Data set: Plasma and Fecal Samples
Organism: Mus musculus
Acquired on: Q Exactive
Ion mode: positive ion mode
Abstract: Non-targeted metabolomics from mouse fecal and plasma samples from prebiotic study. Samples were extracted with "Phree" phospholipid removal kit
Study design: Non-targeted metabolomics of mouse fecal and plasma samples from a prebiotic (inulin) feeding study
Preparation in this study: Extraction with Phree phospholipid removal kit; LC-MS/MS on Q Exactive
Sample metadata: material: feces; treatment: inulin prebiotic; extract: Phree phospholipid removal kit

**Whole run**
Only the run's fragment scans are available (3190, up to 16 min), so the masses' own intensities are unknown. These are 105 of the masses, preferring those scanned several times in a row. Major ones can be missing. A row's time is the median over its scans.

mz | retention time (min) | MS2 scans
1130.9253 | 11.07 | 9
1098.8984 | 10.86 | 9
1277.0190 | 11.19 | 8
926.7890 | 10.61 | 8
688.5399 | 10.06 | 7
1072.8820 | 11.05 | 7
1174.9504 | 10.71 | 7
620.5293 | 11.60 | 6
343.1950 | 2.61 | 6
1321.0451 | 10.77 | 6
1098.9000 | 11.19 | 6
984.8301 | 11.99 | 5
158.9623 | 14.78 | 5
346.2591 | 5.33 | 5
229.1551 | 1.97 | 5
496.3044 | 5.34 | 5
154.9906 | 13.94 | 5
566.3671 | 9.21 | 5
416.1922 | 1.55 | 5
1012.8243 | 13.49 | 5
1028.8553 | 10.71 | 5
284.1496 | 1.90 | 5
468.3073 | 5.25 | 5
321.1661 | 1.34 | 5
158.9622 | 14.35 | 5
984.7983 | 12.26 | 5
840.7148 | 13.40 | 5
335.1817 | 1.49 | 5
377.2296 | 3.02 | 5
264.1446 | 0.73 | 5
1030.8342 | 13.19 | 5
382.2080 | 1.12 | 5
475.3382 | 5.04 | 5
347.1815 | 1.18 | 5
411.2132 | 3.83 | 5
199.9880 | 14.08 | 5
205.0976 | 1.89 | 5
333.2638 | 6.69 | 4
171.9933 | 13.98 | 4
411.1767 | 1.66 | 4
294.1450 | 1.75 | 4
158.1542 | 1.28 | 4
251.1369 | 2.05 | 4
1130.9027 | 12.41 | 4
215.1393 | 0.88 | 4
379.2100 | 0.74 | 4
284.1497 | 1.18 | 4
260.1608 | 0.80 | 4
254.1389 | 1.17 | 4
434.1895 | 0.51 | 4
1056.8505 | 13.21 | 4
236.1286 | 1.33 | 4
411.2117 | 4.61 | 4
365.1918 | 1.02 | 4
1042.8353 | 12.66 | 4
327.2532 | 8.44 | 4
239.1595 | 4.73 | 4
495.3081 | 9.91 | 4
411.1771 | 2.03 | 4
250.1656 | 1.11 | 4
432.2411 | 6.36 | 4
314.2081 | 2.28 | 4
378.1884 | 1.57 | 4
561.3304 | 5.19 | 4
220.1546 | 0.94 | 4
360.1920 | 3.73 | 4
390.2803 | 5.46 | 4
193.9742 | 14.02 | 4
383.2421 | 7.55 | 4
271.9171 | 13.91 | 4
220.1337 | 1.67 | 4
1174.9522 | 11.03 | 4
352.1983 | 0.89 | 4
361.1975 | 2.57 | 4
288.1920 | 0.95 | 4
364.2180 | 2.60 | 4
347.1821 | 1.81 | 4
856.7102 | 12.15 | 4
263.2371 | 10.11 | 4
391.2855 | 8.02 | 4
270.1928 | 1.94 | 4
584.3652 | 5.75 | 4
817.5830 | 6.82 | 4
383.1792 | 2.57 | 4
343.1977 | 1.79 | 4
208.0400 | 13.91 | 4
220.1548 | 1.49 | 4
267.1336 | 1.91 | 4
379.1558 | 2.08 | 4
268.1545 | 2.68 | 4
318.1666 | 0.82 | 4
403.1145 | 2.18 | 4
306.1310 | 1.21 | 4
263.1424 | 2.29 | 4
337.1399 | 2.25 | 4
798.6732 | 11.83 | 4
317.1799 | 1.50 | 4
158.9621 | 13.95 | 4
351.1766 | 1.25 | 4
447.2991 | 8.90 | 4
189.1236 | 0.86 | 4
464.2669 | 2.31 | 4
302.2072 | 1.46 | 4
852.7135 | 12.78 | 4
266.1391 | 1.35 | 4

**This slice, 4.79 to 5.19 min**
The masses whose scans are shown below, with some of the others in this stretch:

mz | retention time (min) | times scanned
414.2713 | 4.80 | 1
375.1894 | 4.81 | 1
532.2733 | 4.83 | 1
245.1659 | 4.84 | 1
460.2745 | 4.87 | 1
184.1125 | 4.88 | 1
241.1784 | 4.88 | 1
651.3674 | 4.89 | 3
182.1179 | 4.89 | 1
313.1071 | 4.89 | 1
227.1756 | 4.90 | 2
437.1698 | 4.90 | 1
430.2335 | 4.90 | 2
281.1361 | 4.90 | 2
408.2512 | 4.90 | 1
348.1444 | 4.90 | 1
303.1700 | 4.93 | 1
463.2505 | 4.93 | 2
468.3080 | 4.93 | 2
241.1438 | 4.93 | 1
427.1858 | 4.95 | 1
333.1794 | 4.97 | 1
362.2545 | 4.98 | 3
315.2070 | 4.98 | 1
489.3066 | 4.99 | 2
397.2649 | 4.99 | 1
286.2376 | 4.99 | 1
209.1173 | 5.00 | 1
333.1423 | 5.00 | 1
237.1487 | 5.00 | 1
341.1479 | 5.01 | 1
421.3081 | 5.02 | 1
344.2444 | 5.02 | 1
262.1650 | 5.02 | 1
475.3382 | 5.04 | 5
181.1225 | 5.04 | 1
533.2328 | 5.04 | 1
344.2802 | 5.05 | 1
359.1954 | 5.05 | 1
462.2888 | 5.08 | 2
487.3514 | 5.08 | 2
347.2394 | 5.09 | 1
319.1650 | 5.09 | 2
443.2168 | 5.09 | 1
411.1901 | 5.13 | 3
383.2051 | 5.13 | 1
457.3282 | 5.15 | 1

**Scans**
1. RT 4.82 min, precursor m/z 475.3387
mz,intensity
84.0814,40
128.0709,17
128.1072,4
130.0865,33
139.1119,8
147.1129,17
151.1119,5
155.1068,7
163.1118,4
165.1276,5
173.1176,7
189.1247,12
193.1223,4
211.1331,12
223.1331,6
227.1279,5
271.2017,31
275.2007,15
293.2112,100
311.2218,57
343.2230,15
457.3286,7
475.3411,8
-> Ion formula probably C24H47N2O7+. Estimated probability 0.59.
Assigned peaks:
- 84.0814 = C5H10N+
- 128.0709 = C6H10NO2+
- 128.1072 = C7H14NO+
- 130.0865 = C6H12NO2+
- 139.1119 = C9H15O+
- 147.1129 = C6H15N2O2+
- 151.1119 = C10H15O+
- 155.1068 = C9H15O2+
- 163.1118 = C11H15O+
- 165.1276 = C11H17O+
- 173.1176 = C9H17O3+
- 189.1247 = C8H17N2O3+
- 193.1223 = C12H17O2+
- 211.1331 = C12H19O3+
- 223.1331 = C13H19O3+
- 227.1279 = C12H19O4+
- 271.2017 = C14H27N2O3+
- 311.2218 = C18H31O4+
- 343.2230 = C17H31N2O5+
- 457.3286 = C24H45N2O6+
- 475.3411 = C24H47N2O7+ precursor

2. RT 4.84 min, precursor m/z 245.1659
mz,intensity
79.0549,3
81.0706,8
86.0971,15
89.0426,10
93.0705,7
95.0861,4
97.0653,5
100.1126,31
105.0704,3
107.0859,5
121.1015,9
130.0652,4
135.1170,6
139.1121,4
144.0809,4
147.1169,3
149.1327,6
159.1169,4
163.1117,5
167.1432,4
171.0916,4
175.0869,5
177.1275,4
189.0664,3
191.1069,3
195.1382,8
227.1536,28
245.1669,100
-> Ranked ion formulas (unconfirmed): C15H21N2O+, score 0.79. Assuming C15H21N2O+: fragment formulas: 227.1536 C15H19N2+, 177.1275 C12H17O+, 175.0869 C10H11N2O+, 171.0916 C11H11N2+, 167.1432 C11H19O+, 163.1117 C11H15O+, 159.1169 C12H15+, 149.1327 C11H17+, 147.1169 C11H15+, 144.0809 C10H10N+, 139.1121 C9H15O+, 135.1170 C10H15+, 130.0652 C9H8N+, 121.1015 C9H13+, 107.0859 C8H11+, 105.0704 C8H9+, 100.1126 C6H14N+, 97.0653 C6H9O+, 95.0861 C7H11+, 93.0705 C7H9+, 86.0971 C5H12N+, 81.0706 C6H9+, 79.0549 C6H7+. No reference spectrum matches.

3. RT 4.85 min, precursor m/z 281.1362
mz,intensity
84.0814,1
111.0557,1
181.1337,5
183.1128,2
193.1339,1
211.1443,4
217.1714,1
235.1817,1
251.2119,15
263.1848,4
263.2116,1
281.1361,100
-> Composition C13H22NaO5+; not identified further. This ion alone may not settle the call.

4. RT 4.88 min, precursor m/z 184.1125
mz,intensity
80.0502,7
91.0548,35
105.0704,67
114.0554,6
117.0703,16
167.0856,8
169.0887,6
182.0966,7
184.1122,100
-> Composition C13H14N+; not identified further. Estimated probability 0.99.
Assigned peaks:
- 80.0502 = C5H6N+
- 91.0548 = C7H7+
- 105.0704 = C8H9+
- 117.0703 = C9H9+
- 167.0856 = C13H11+
- 184.1122 = C13H14N+ precursor

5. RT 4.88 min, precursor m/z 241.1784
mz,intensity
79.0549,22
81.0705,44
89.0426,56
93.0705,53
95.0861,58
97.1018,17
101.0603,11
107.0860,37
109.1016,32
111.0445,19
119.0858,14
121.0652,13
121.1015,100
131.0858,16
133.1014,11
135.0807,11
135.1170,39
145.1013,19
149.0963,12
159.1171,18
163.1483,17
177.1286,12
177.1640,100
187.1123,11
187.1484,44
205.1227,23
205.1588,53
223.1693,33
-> Losses from the precursor: H2O to 223.1693. Low-mass fragments fit 163.1483 C12H19+, 135.1170 C10H15+, 121.1015 C9H13+, 111.0445 C6H7O2+, 109.1016 C8H13+, 107.0860 C8H11+. No confident formula. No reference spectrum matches.

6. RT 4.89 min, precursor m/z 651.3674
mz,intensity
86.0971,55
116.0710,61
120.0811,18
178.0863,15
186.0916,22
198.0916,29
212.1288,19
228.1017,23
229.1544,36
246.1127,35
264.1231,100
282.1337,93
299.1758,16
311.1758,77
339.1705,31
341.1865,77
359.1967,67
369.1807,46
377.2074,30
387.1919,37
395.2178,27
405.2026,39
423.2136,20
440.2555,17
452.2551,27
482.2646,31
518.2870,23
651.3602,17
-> Low-mass fragments fit 120.0811 C8H10N+, 116.0710 C5H10NO2+, 86.0971 C5H12N+. No confident formula. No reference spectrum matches.

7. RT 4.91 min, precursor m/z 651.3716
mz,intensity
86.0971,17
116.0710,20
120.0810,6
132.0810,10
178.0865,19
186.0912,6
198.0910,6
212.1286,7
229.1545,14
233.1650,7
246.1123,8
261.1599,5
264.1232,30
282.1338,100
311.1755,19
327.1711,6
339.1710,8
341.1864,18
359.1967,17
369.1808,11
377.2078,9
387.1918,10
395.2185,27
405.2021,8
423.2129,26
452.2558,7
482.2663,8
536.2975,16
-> Low-mass fragments fit 132.0810 C9H10N+, 120.0810 C8H10N+, 116.0710 C5H10NO2+, 86.0971 C5H12N+. No confident formula. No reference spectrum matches.

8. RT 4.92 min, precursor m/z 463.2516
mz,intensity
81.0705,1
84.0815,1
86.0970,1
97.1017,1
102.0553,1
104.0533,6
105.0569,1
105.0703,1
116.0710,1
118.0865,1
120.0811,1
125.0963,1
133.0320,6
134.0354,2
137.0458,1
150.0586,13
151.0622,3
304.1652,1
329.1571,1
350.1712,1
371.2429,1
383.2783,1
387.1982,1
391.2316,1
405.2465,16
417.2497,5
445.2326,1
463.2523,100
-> Ion C20H40NaO10+, likely [M+Na]+ of C20H40O10; structure open.

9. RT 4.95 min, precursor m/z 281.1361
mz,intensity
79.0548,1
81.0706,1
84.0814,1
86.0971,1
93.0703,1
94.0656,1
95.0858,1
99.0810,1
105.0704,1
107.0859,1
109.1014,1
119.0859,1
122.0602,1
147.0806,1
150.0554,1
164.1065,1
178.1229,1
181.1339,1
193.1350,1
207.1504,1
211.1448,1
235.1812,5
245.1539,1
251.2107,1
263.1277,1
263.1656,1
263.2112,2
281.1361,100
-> Low-mass fragments fit 122.0602 C7H8NO+, 119.0859 C9H11+, 109.1014 C8H13+, 107.0859 C8H11+, 105.0704 C8H9+, 99.0810 C6H11O+, 95.0858 C7H11+, 94.0656 C6H8N+, 93.0703 C7H9+, 86.0971 C5H12N+, 84.0814 C5H10N+, 81.0706 C6H9+, 79.0548 C6H7+. No confident formula. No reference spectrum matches.

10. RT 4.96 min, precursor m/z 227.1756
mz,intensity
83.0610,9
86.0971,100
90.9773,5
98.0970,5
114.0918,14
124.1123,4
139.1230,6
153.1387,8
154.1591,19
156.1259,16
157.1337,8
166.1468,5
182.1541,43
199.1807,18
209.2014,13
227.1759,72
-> Ion C12H23N2O2+, likely [M+H]+ of C12H22N2O2; structure open. Estimated probability 0.72. Class: Carboxylic acids and derivatives.
Assigned peaks:
- 83.0610 = C4H7N2+
- 86.0971 = C5H12N+
- 98.0970 = C6H12N+
- 114.0918 = C6H12NO+
- 124.1123 = C8H14N+
- 139.1230 = C8H15N2+
- 153.1387 = C9H17N2+
- 154.1591 = C10H20N+
- 157.1337 = C8H17N2O+
- 182.1541 = C11H20NO+
- 199.1807 = C11H23N2O+
- 227.1759 = C12H23N2O2+ precursor
Ranked candidates for C12H22N2O2 [M+H]+:
- Cyclo(L-leucyl-leucyl), CC(C)CC1NC(=O)C(CC(C)C)NC1=O: 0.44
- Cyclo-(Leu-Ile), CCC(C)C1N=C(O)C(CC(C)C)N=C1O: 0.10
- cyclo(L-isoleucyl-isoleucyl), CCC(C)C1NC(=O)C(C(C)CC)NC1=O: 0.06
- none of these: 0.40

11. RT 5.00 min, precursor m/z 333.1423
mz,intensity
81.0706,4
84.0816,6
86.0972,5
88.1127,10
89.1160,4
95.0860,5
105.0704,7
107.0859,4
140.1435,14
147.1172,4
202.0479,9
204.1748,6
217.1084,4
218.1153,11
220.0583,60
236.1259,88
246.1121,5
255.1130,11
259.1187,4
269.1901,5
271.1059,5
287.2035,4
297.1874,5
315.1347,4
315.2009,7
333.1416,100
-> Low-mass fragments fit 140.1435 C9H18N+, 105.0704 C8H9+, 95.0860 C7H11+, 88.1127 C5H14N+, 86.0972 C5H12N+, 84.0816 C5H10N+. Ranked ion formulas (unconfirmed): C15H22N2NaO5+, score 0.15. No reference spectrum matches.

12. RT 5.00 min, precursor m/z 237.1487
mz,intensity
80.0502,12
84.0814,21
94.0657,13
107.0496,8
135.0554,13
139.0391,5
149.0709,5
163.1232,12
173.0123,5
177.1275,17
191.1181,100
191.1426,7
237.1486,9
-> Losses from the precursor: C2H4O2 to 177.1275. Low-mass fragments fit 163.1232 C10H15N2+, 107.0496 C7H7O+, 84.0814 C5H10N+. No confident formula. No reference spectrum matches.

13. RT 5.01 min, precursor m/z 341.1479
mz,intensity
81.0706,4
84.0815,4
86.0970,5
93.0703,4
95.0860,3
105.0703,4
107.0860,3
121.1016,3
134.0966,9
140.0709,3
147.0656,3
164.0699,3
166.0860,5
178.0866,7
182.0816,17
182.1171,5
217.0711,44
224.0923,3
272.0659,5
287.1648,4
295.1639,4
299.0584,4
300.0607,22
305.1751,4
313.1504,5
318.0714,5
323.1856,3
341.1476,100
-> Ion formula probably C17H22N2NaO4+. Estimated probability 0.56.
Assigned peaks:
- 81.0706 = C6H9+
- 84.0815 = C5H10N+
- 86.0970 = C5H12N+
- 93.0703 = C7H9+
- 95.0860 = C7H11+
- 105.0703 = C8H9+
- 107.0860 = C8H11+
- 121.1016 = C9H13+
- 134.0966 = C9H12N+
- 140.0709 = C7H10NO2+
- 147.0656 = C6H11O4+
- 166.0860 = C9H12NO2+
- 178.0866 = C10H12NO2+
- 182.0816 = C9H12NO3+
- 182.1171 = C10H16NO2+
- 217.0711 = C10H12NNaO3+•
- 224.0923 = C11H14NO4+
- 341.1476 = C17H22N2NaO4+ precursor

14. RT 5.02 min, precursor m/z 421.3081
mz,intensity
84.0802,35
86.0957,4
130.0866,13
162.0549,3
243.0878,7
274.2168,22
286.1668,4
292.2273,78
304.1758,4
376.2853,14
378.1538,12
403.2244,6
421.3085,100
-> Ion formula probably C24H41N2O4+. Estimated probability 0.73.
Assigned peaks:
- 84.0802 = C5H10N+
- 86.0957 = C5H12N+
- 130.0866 = C6H12NO2+
- 162.0549 = C9H8NO2+
- 274.2168 = C18H28NO+
- 292.2273 = C18H30NO2+
- 376.2853 = C23H38NO3+
- 421.3085 = C24H41N2O4+ precursor

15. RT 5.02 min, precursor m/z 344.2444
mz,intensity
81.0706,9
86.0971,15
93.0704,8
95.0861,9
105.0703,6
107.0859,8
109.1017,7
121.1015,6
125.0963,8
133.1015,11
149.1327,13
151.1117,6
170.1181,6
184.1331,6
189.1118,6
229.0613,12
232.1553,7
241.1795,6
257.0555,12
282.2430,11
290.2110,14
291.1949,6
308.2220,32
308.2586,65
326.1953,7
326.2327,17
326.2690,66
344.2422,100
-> Ion formula probably C18H34NO5+. This ion alone may not settle the call. Estimated probability 0.56.
Assigned peaks:
- 81.0706 = C6H9+
- 93.0704 = C7H9+
- 95.0861 = C7H11+
- 105.0703 = C8H9+
- 107.0859 = C8H11+
- 109.1017 = C8H13+
- 121.1015 = C9H13+
- 125.0963 = C8H13O+
- 133.1015 = C10H13+
- 149.1327 = C11H17+
- 151.1117 = C10H15O+
- 170.1181 = C9H16NO2+
- 184.1331 = C10H18NO2+
- 189.1118 = C9H17O4+
- 232.1553 = C11H22NO4+
- 241.1795 = C14H25O3+
- 282.2430 = C17H32NO2+
- 290.2110 = C18H28NO2+
- 291.1949 = C18H27O3+
- 308.2220 = C18H30NO3+
- 326.2327 = C18H32NO4+
- 344.2422 = C18H34NO5+ precursor

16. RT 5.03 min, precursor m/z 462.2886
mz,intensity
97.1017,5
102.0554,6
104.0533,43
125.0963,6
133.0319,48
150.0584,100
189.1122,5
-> Ion formula probably C23H44NO6S+. Estimated probability 0.72.
Assigned peaks:
- 97.1017 = C7H13+
- 102.0554 = C4H8NO2+
- 104.0533 = C4H10NS+
- 125.0963 = C8H13O+
- 133.0319 = C5H9O2S+
- 150.0584 = C5H12NO2S+
- 189.1122 = C9H17O4+

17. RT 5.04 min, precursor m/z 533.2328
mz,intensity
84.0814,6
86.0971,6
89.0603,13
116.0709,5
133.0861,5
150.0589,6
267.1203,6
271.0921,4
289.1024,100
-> Low-mass fragments fit 133.0861 C6H13O3+, 116.0709 C5H10NO2+, 89.0603 C4H9O2+, 86.0971 C5H12N+, 84.0814 C5H10N+. No confident formula. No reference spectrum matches.

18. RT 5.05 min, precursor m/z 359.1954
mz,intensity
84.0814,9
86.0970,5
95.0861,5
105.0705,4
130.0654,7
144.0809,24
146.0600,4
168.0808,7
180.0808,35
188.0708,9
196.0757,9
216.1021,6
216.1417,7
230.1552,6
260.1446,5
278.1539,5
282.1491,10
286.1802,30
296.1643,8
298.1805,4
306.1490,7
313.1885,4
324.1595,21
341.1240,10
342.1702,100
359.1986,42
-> Ion C20H27N2O4+, likely [M+H]+ of C20H26N2O4; structure open. Estimated probability 0.71.
Assigned peaks:
- 84.0814 = C5H10N+
- 86.0970 = C5H12N+
- 95.0861 = C7H11+
- 105.0705 = C8H9+
- 130.0654 = C9H8N+
- 144.0809 = C10H10N+
- 146.0600 = C9H8NO+
- 168.0808 = C12H10N+
- 180.0808 = C13H10N+
- 188.0708 = C11H10NO2+
- 196.0757 = C13H10NO+
- 216.1021 = C13H14NO2+
- 230.1552 = C15H20NO+
- 260.1446 = C19H18N+
- 278.1539 = C19H20NO+
- 282.1491 = C18H20NO2+
- 286.1802 = C18H24NO2+
- 296.1643 = C19H22NO2+
- 298.1805 = C19H24NO2+
- 306.1490 = C20H20NO2+
- 324.1595 = C20H22NO3+
- 342.1702 = C20H24NO4+
- 359.1986 = C20H27N2O4+ precursor

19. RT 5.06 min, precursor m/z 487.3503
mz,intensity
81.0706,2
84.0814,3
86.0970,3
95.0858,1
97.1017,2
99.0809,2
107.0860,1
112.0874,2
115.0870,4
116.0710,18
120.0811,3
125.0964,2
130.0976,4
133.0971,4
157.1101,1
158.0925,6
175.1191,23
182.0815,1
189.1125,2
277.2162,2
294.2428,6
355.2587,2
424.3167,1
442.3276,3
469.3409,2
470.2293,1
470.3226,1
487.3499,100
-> Ranked ion formulas (unconfirmed): C24H47N4O6+, score 0.54. Top candidate: [M+H]+ of C24H46N4O6. Assuming C24H47N4O6+: fragment formulas: 470.3226 C24H44N3O6+, 469.3409 C24H45N4O5+, 442.3276 C23H44N3O5+, 424.3167 C23H42N3O4+, 355.2587 C19H35N2O4+, 294.2428 C18H32NO2+, 277.2162 C18H29O2+, 189.1125 C9H17O4+, 182.0815 C9H12NO3+, 175.1191 C6H15N4O2+, 158.0925 C6H12N3O2+, 133.0971 C5H13N2O2+, 130.0976 C5H12N3O+, 125.0964 C8H13O+, 120.0811 C8H10N+, 116.0710 C5H10NO2+, 115.0870 C5H11N2O+, 112.0874 C5H10N3+, 107.0860 C8H11+, 99.0809 C6H11O+, 97.1017 C7H13+, 95.0858 C7H11+, 86.0970 C5H12N+, 84.0814 C5H10N+, 81.0706 C6H9+. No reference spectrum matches.

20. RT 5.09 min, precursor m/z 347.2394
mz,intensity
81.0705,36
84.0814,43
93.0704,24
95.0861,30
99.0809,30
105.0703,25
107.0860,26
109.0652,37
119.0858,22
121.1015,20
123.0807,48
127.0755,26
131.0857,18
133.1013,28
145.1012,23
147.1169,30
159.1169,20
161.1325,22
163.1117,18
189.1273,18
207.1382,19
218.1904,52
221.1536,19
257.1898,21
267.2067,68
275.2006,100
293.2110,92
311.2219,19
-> Low-mass fragments fit 161.1325 C12H17+, 159.1169 C12H15+, 147.1169 C11H15+, 145.1012 C11H13+, 133.1013 C10H13+, 131.0857 C10H11+, 127.0755 C7H11O2+, 123.0807 C8H11O+, 121.1015 C9H13+, 119.0858 C9H11+, 109.0652 C7H9O+, 107.0860 C8H11+, 105.0703 C8H9+, 99.0809 C6H11O+, 95.0861 C7H11+, 93.0704 C7H9+, 84.0814 C5H10N+, 81.0705 C6H9+. No confident formula. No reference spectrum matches.

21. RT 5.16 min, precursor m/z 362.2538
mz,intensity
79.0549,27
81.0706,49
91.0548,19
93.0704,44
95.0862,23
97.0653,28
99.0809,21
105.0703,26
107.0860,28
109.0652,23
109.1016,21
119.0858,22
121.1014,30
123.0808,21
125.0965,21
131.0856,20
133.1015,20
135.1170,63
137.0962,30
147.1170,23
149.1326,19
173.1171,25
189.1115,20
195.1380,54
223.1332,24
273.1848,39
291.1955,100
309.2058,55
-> Ion C18H36NO6+, likely [M+NH4]+ of C18H32O6; structure open. Estimated probability 0.94.
Assigned peaks:
- 79.0549 = C6H7+
- 81.0706 = C6H9+
- 91.0548 = C7H7+
- 93.0704 = C7H9+
- 95.0862 = C7H11+
- 97.0653 = C6H9O+
- 99.0809 = C6H11O+
- 105.0703 = C8H9+
- 107.0860 = C8H11+
- 109.0652 = C7H9O+
- 109.1016 = C8H13+
- 119.0858 = C9H11+
- 121.1014 = C9H13+
- 123.0808 = C8H11O+
- 125.0965 = C8H13O+
- 131.0856 = C10H11+
- 133.1015 = C10H13+
- 135.1170 = C10H15+
- 137.0962 = C9H13O+
- 147.1170 = C11H15+
- 149.1326 = C11H17+
- 173.1171 = C9H17O3+
- 189.1115 = C9H17O4+
- 195.1380 = C12H19O2+
- 273.1848 = C18H25O2+
- 291.1955 = C18H27O3+
- 309.2058 = C18H29O4+
Ranked candidates for C18H32O6 [M+NH4]+:
- delta10-13-PhytoF, CCC1OC(C(O)C=CC(O)CCCCCCCC(=O)O)CC1O: 0.06
- delta14-10-PhytoF, CCC(O)C=CC1OC(C(O)CCCCCCCC(=O)O)CC1O: 0.06
- delta14-9-PhytoF, CCC(O)C=CC(O)C1CC(O)C(CCCCCCCC(=O)O)O1: 0.05
- FA 18:2+4O, CCC(O)C1CC(O)C(C=CC(O)CCCCCCCC(=O)O)O1: 0.04
- none of these: 0.79

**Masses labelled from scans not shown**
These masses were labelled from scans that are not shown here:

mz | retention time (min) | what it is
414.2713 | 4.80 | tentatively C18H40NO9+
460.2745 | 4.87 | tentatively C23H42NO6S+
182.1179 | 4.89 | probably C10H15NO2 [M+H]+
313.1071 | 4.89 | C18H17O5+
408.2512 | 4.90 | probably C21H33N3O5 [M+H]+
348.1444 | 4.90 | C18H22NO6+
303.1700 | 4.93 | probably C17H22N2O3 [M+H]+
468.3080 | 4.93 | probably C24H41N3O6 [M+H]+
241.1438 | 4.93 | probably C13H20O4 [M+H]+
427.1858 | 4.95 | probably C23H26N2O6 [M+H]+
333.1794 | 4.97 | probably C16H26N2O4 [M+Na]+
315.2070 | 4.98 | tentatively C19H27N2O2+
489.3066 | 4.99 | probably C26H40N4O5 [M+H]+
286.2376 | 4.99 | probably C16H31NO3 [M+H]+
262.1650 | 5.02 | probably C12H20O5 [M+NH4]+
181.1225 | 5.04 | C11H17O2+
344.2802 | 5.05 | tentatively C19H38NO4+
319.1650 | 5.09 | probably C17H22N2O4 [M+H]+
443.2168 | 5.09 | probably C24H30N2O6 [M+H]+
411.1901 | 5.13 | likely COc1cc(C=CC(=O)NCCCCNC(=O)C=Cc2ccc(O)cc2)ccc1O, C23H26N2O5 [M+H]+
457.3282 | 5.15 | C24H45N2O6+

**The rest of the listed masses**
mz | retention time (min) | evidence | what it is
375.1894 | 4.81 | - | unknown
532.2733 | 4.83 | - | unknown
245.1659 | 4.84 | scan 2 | unknown
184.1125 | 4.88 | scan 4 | C13H14N+
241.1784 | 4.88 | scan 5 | unknown
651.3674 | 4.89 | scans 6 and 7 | unknown
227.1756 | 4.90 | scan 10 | probably C12H22N2O2 [M+H]+
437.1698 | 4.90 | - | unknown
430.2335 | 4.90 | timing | probably [M+Na]+ of the molecule that gives 408.2512 (C21H33N3O5)
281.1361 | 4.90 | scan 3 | probably C13H22NaO5+
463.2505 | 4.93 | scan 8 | probably C20H40O10 [M+Na]+
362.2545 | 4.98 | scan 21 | probably C18H32O6 [M+NH4]+
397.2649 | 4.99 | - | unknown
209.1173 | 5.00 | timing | probably [M+H-2H2O]+ of the molecule that gives 262.1650 (C12H20O5)
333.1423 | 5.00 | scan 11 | unknown
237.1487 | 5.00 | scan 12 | unknown
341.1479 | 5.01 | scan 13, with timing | probably [M+Na]+ of the molecule that gives 319.1650 (C17H22N2O4)
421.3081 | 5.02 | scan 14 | tentatively C24H41N2O4+
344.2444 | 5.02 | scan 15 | tentatively C18H34NO5+
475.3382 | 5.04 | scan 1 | tentatively C24H47N2O7+
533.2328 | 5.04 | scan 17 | unknown
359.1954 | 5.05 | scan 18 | probably C20H26N2O4 [M+H]+
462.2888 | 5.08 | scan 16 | tentatively C23H44NO6S+
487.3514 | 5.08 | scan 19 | unknown
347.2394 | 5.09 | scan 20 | unknown
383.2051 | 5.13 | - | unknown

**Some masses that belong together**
- At 4.90 min, 2 masses probably come from one molecule, C21H33N3O5: 408.2512 [M+H]+ and 430.2335 [M+Na]+.
- At 5.02 min, 2 masses probably come from one molecule, C12H20O5: 262.1650 [M+NH4]+ and 209.1173 [M+H-2H2O]+.
- At 5.09 min, 2 masses probably come from one molecule, C17H22N2O4: 319.1650 [M+H]+ and 341.1479 [M+Na]+.